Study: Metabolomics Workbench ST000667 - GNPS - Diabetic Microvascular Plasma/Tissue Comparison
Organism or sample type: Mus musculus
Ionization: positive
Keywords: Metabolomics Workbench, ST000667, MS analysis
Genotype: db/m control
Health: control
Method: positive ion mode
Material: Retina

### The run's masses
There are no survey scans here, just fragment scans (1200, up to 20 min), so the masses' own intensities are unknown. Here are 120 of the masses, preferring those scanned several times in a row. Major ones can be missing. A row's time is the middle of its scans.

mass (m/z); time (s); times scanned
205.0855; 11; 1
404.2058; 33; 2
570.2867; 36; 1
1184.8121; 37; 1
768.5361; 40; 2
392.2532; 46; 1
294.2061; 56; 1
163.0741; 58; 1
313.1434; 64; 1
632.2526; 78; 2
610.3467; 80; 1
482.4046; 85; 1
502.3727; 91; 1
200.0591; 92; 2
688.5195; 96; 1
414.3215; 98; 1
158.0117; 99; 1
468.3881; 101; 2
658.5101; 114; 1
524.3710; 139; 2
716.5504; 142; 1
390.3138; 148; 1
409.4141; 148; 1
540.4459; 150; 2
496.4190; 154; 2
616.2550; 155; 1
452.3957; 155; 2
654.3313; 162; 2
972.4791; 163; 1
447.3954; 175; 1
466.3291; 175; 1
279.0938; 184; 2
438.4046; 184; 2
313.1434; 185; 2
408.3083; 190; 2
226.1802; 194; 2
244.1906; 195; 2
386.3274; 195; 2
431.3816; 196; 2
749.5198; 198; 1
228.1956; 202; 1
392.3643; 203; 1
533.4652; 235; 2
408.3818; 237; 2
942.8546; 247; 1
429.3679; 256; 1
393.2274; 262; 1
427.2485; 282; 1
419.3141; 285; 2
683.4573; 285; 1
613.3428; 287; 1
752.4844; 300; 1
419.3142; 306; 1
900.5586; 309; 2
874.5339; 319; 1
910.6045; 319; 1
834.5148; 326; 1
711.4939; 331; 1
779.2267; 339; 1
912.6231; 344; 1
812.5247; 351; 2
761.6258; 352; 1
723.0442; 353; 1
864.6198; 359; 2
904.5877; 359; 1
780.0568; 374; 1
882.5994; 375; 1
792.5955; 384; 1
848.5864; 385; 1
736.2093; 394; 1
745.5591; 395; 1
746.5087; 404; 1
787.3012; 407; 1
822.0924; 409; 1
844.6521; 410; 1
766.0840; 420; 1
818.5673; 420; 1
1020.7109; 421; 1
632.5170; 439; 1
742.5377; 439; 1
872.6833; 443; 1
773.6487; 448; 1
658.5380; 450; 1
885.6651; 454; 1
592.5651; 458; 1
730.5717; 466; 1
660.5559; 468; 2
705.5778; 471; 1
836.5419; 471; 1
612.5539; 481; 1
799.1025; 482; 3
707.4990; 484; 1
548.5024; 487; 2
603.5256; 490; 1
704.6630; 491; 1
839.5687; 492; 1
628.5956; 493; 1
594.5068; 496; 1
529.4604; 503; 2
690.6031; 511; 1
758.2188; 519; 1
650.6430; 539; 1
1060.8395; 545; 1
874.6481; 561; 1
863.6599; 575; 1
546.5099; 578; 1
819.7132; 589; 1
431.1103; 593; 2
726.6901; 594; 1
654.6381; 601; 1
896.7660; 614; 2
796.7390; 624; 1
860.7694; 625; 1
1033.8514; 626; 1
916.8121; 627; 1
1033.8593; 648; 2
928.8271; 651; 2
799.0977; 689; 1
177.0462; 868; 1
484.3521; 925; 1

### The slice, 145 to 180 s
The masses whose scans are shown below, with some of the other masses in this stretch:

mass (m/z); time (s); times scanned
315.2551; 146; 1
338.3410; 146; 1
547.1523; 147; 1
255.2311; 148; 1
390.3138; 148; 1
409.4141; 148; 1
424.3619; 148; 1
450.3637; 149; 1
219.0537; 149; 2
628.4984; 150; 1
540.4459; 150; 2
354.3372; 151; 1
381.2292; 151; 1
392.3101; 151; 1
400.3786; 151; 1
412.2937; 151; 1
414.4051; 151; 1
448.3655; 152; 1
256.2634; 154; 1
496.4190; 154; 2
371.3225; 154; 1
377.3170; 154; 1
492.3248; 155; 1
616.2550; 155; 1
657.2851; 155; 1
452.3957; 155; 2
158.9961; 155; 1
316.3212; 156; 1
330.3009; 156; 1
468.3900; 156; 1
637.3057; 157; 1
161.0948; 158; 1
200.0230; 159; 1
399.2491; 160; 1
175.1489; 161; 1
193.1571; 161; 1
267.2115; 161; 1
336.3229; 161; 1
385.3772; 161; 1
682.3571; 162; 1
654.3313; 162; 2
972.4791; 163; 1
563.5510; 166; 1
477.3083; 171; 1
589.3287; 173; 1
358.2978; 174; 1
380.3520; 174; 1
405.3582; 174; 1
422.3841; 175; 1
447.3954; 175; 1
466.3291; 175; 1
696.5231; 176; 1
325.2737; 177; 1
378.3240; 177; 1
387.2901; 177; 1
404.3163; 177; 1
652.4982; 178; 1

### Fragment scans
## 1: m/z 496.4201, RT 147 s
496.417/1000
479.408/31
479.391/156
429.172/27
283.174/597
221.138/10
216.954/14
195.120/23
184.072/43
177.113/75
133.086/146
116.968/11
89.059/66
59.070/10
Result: Fragments with one fitting formula: 133.086 C6H13O3+, 89.059 C4H9O2+. Possible markers: 133.086 (polyethylene glycol unit).

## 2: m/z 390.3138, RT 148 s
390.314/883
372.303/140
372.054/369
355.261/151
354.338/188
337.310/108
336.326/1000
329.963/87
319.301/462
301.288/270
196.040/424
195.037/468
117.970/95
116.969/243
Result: Neutral losses: H2O to 372.303, HCl to 354.338.

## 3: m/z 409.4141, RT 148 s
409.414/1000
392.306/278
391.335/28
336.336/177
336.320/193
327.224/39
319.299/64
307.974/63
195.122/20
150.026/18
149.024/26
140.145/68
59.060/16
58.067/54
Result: Fragments with one fitting formula: 59.060 C2H7N2+.

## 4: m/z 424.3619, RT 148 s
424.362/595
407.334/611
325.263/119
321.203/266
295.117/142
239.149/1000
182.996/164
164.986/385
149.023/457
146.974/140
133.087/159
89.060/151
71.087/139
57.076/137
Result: Ion formula C22H50NO6+; adduct and structure open. A better scan would help confirm this.

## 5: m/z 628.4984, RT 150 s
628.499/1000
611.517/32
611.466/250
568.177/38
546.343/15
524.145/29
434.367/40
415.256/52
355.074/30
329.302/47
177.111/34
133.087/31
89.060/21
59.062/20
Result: Ion formula probably C32H70NO10+. A better scan would help confirm this.

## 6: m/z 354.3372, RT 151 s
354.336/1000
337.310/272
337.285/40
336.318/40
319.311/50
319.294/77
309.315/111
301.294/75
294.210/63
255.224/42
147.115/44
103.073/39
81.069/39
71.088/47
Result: Ion formula C22H44NO2+; adduct and structure open. A better scan would help confirm this.

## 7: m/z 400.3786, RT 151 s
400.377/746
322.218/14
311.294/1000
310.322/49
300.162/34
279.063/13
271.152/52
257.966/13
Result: Ion formula C24H50NO3+; adduct and structure open.
Peak formulas, by exact mass:
- 311.294: C20H39O2+ loss of C4H11NO
- 400.377: precursor

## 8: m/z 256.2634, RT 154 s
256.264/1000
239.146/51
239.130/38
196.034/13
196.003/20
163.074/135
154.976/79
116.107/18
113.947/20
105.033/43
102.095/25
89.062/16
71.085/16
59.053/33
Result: Fragments with one fitting formula: 71.085 C5H11+.

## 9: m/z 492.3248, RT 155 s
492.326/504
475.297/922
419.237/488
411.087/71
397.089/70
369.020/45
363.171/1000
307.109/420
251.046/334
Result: Likely formula C28H43O4P ([M+NH4]+, ion C28H47NO4P+).
Peak formulas, by exact mass:
- 251.046: C12H12O4P+
- 307.109: C16H20O4P+
- 363.171: C20H28O4P+
- 419.237: C24H36O4P+ loss of C4H11N
- 475.297: C28H44O4P+ loss of NH3
- 492.326: precursor
Candidates for C28H43O4P [M+NH4]+, with the chance of each:
- bis(2,4-ditert-butylphenyl) hydrogen phosphate, CC(C)(C)c1ccc(OP(=O)(O)Oc2ccc(C(C)(C)C)cc2C(C)(C)C)c(C(C)(C)C)c1 (0.43)
- none of these (0.57)

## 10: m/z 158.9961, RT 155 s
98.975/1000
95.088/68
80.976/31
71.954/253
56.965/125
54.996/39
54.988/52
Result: Reads as inorganic or metal-containing ion.

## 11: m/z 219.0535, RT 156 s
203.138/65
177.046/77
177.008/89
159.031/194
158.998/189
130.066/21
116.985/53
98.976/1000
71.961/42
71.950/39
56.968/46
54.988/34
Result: Reads as metal adduct ion.

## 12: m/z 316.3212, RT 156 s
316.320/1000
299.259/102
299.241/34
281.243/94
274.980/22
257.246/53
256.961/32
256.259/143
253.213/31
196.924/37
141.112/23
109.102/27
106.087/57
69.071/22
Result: Fragments with one fitting formula: 109.102 C8H13+, 106.087 C4H12NO2+.

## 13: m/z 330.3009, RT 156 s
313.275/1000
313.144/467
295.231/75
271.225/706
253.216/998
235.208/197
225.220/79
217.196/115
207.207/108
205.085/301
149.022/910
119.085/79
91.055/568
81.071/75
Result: Ion formula probably C19H40NO3+.
Peak formulas, by exact mass:
- 91.055: C7H7+
- 119.085: C9H11+
- 217.196: C16H25+
- 225.220: C15H29O+
- 253.216: C16H29O2+
- 271.225: C16H31O3+ loss of C3H9N
- 313.275: C19H37O3+ loss of NH3

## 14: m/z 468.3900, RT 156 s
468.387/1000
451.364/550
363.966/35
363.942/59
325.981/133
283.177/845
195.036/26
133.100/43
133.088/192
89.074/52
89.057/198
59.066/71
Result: Ion formula C24H54NO7+; adduct and structure open. A better scan would help confirm this.

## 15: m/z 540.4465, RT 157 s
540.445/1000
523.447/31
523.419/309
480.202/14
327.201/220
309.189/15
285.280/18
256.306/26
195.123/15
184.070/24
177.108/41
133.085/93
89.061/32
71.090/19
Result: Ion formula probably C29H58N5O4+. This spectrum alone may not be enough to confirm it.

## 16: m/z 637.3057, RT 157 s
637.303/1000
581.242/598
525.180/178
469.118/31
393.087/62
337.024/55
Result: Ion formula probably C33H51O8P2+. This ion alone may not settle the call.
Peak formulas, by exact mass:
- 337.024: C11H15O8P2+
- 393.087: C15H23O8P2+
- 469.118: C21H27O8P2+
- 525.180: C25H35O8P2+
- 581.242: C29H43O8P2+ loss of C4H8
- 637.303: precursor

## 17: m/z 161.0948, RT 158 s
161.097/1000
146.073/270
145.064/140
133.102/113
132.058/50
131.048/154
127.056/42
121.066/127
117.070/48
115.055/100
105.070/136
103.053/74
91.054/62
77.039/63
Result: Ion formula C11H13O+; adduct and structure open.
Peak formulas, by exact mass:
- 77.039: C6H5+ loss of C5H8O
- 91.054: C7H7+ loss of C4H6O
- 105.070: C8H9+ loss of C3H4O
- 115.055: C9H7+ loss of C2H6O
- 117.070: C9H9+ loss of C2H4O
- 132.058: C9H8O+•
- 133.102: C10H13+ loss of CO
- 145.064: C10H9O+ loss of CH4
- 146.073: C10H10O+•
- 161.097: precursor

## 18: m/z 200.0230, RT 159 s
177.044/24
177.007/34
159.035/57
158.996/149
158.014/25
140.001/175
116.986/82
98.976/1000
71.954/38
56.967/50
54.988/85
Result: Likely calcium adduct ion: CaC6H10NO4+.

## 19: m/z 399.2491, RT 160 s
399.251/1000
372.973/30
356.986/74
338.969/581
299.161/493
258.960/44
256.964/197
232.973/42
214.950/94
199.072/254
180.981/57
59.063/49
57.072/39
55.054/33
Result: Ion formula probably C18H40O7P+.

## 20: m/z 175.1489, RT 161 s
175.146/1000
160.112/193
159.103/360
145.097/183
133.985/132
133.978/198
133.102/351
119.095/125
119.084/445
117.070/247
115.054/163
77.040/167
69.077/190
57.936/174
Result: Neutral losses: C3H6 to 133.102. Fragments with one fitting formula: 133.102 C10H13+, 117.070 C9H9+.

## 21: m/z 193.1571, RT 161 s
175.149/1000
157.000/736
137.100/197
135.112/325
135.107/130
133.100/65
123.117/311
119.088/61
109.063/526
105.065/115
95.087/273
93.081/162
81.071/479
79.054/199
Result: Fragments with one fitting formula: 123.117 C9H15+, 79.054 C6H7+.

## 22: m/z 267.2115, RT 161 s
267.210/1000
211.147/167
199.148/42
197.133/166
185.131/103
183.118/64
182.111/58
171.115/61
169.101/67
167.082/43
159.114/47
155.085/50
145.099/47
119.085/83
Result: Ion formula probably C20H27+. This spectrum alone may not be enough to confirm it.

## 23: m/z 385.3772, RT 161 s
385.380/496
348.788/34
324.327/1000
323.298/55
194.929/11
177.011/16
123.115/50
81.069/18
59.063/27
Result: Ion formula probably C23H49N2O2+.
Peak formulas, by exact mass:
- 324.327: C21H42NO+ loss of C2H7NO
- 385.380: precursor

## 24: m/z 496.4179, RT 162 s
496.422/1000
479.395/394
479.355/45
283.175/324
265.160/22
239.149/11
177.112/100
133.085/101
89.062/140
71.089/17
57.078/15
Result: [M+NH4]+ of C26H54O7; a weak lead is 3,6,9,12,15,18-Hexaoxadotriacontan-1-ol, CCCCCCCCCCCCCCOCCOCCOCCOCCOCCOCCO or something close to it. Class: Organooxygen compounds.
Peak formulas, by exact mass:
- 283.175: C12H27O7+
- 479.395: C26H55O7+ loss of NH3
- 496.422: precursor

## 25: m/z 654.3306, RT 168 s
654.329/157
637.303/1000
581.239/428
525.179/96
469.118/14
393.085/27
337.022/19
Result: Tentatively CC(C)(C)c1ccc(OP2(=O)OCC3(CO2)COP(=O)(Oc2ccc(C(C)(C)C)cc2C(C)(C)C)OC3)c(C(C)(C)C)c1 (C33H50O8P2, [M+NH4]+).
Peak formulas, by exact mass:
- 525.179: C25H35O8P2+
- 637.303: C33H51O8P2+ loss of NH3
- 654.329: precursor
Candidates for C33H50O8P2 [M+NH4]+, with the chance of each:
- CC(C)(C)c1ccc(OP2(=O)OCC3(CO2)COP(=O)(Oc2ccc(C(C)(C)C)cc2C(C)(C)C)OC3)c(C(C)(C)C)c1 (0.51)
- none of these (0.49)

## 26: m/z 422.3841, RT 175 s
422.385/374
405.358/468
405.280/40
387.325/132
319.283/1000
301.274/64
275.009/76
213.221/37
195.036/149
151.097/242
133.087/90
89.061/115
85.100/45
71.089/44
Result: Likely formula C23H48O5 ([M+NH4]+, ion C23H52NO5+).
Peak formulas, by exact mass:
- 151.097: C6H15O4+
- 319.283: C18H39O4+
- 405.358: C23H49O5+ loss of NH3
- 422.385: precursor

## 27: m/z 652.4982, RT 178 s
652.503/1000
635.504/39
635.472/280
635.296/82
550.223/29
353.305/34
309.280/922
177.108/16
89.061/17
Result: Likely formula C34H66O10 ([M+NH4]+, ion C34H70NO10+).
Peak formulas, by exact mass:
- 309.280: C20H37O2+
- 635.472: C34H67O10+ loss of NH3
- 652.503: precursor
Candidates for C34H66O10 [M+NH4]+, with the chance of each:
- CCCCCCCCC=CCCCCCCCC(=O)OCCOCCOCCOCCOCCOCCOCCOCCO (0.46)
- none of these (0.54)

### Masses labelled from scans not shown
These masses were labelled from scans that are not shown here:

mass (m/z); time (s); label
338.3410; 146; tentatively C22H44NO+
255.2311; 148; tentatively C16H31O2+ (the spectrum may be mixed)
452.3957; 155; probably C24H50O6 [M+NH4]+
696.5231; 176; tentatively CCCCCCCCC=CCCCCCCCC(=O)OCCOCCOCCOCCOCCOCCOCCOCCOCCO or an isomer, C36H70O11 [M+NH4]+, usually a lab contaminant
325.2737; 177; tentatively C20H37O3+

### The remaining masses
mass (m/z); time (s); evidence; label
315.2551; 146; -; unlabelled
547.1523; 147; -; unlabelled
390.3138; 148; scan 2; unlabelled
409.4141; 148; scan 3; unlabelled
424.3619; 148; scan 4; probably C22H50NO6+
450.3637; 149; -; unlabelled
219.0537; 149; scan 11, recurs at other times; probably a metal adduct ion (perhaps background, or a peak's tail)
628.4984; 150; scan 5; tentatively C32H70NO10+, in a PEG-type series, so probably a contaminant
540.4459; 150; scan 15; tentatively C29H58N5O4+
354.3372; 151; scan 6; probably C22H44NO2+
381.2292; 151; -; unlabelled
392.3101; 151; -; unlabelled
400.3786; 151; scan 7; C24H50NO3+
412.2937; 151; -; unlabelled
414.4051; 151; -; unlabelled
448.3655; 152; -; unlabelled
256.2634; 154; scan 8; unlabelled
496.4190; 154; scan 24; tentatively 3,6,9,12,15,18-Hexaoxadotriacontan-1-ol or an isomer, C26H54O7 [M+NH4]+, usually a lab contaminant
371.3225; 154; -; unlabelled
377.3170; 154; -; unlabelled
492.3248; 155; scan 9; probably C28H43O4P [M+NH4]+
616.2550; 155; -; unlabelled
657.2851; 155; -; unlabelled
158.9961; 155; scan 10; probably an inorganic or metal-containing ion
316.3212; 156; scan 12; unlabelled
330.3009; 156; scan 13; tentatively C19H40NO3+
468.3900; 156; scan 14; probably C24H54NO7+
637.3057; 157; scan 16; tentatively C33H51O8P2+
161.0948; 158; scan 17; C11H13O+
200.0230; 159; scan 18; probably a calcium adduct ion
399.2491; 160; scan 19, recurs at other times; tentatively C18H40O7P+ (perhaps background, or a peak's tail)
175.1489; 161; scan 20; unlabelled
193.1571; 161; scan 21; unlabelled
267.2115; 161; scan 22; tentatively C20H27+
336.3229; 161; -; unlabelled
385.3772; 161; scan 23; tentatively C23H49N2O2+
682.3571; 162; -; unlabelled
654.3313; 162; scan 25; tentatively CC(C)(C)c1ccc(OP2(=O)OCC3(CO2)COP(=O)(Oc2ccc(C(C)(C)C)cc2C(C)(C)C)OC3)c(C(C)(C)C)c1, C33H50O8P2 [M+NH4]+, usually a lab contaminant
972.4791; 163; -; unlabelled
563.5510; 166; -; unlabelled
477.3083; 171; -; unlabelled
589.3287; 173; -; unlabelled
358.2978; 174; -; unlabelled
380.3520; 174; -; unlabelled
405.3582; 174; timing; probably [M+H]+ of the molecule that gives 422.3841 (C23H48O5)
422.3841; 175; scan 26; probably C23H48O5 [M+NH4]+
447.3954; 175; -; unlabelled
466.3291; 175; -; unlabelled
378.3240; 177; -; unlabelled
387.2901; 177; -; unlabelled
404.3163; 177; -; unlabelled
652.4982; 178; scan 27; probably C34H66O10 [M+NH4]+

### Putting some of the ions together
- At 175 s, 2 masses probably come from one molecule, C23H48O5: 422.3841 [M+NH4]+ and 405.3582 [M+H]+.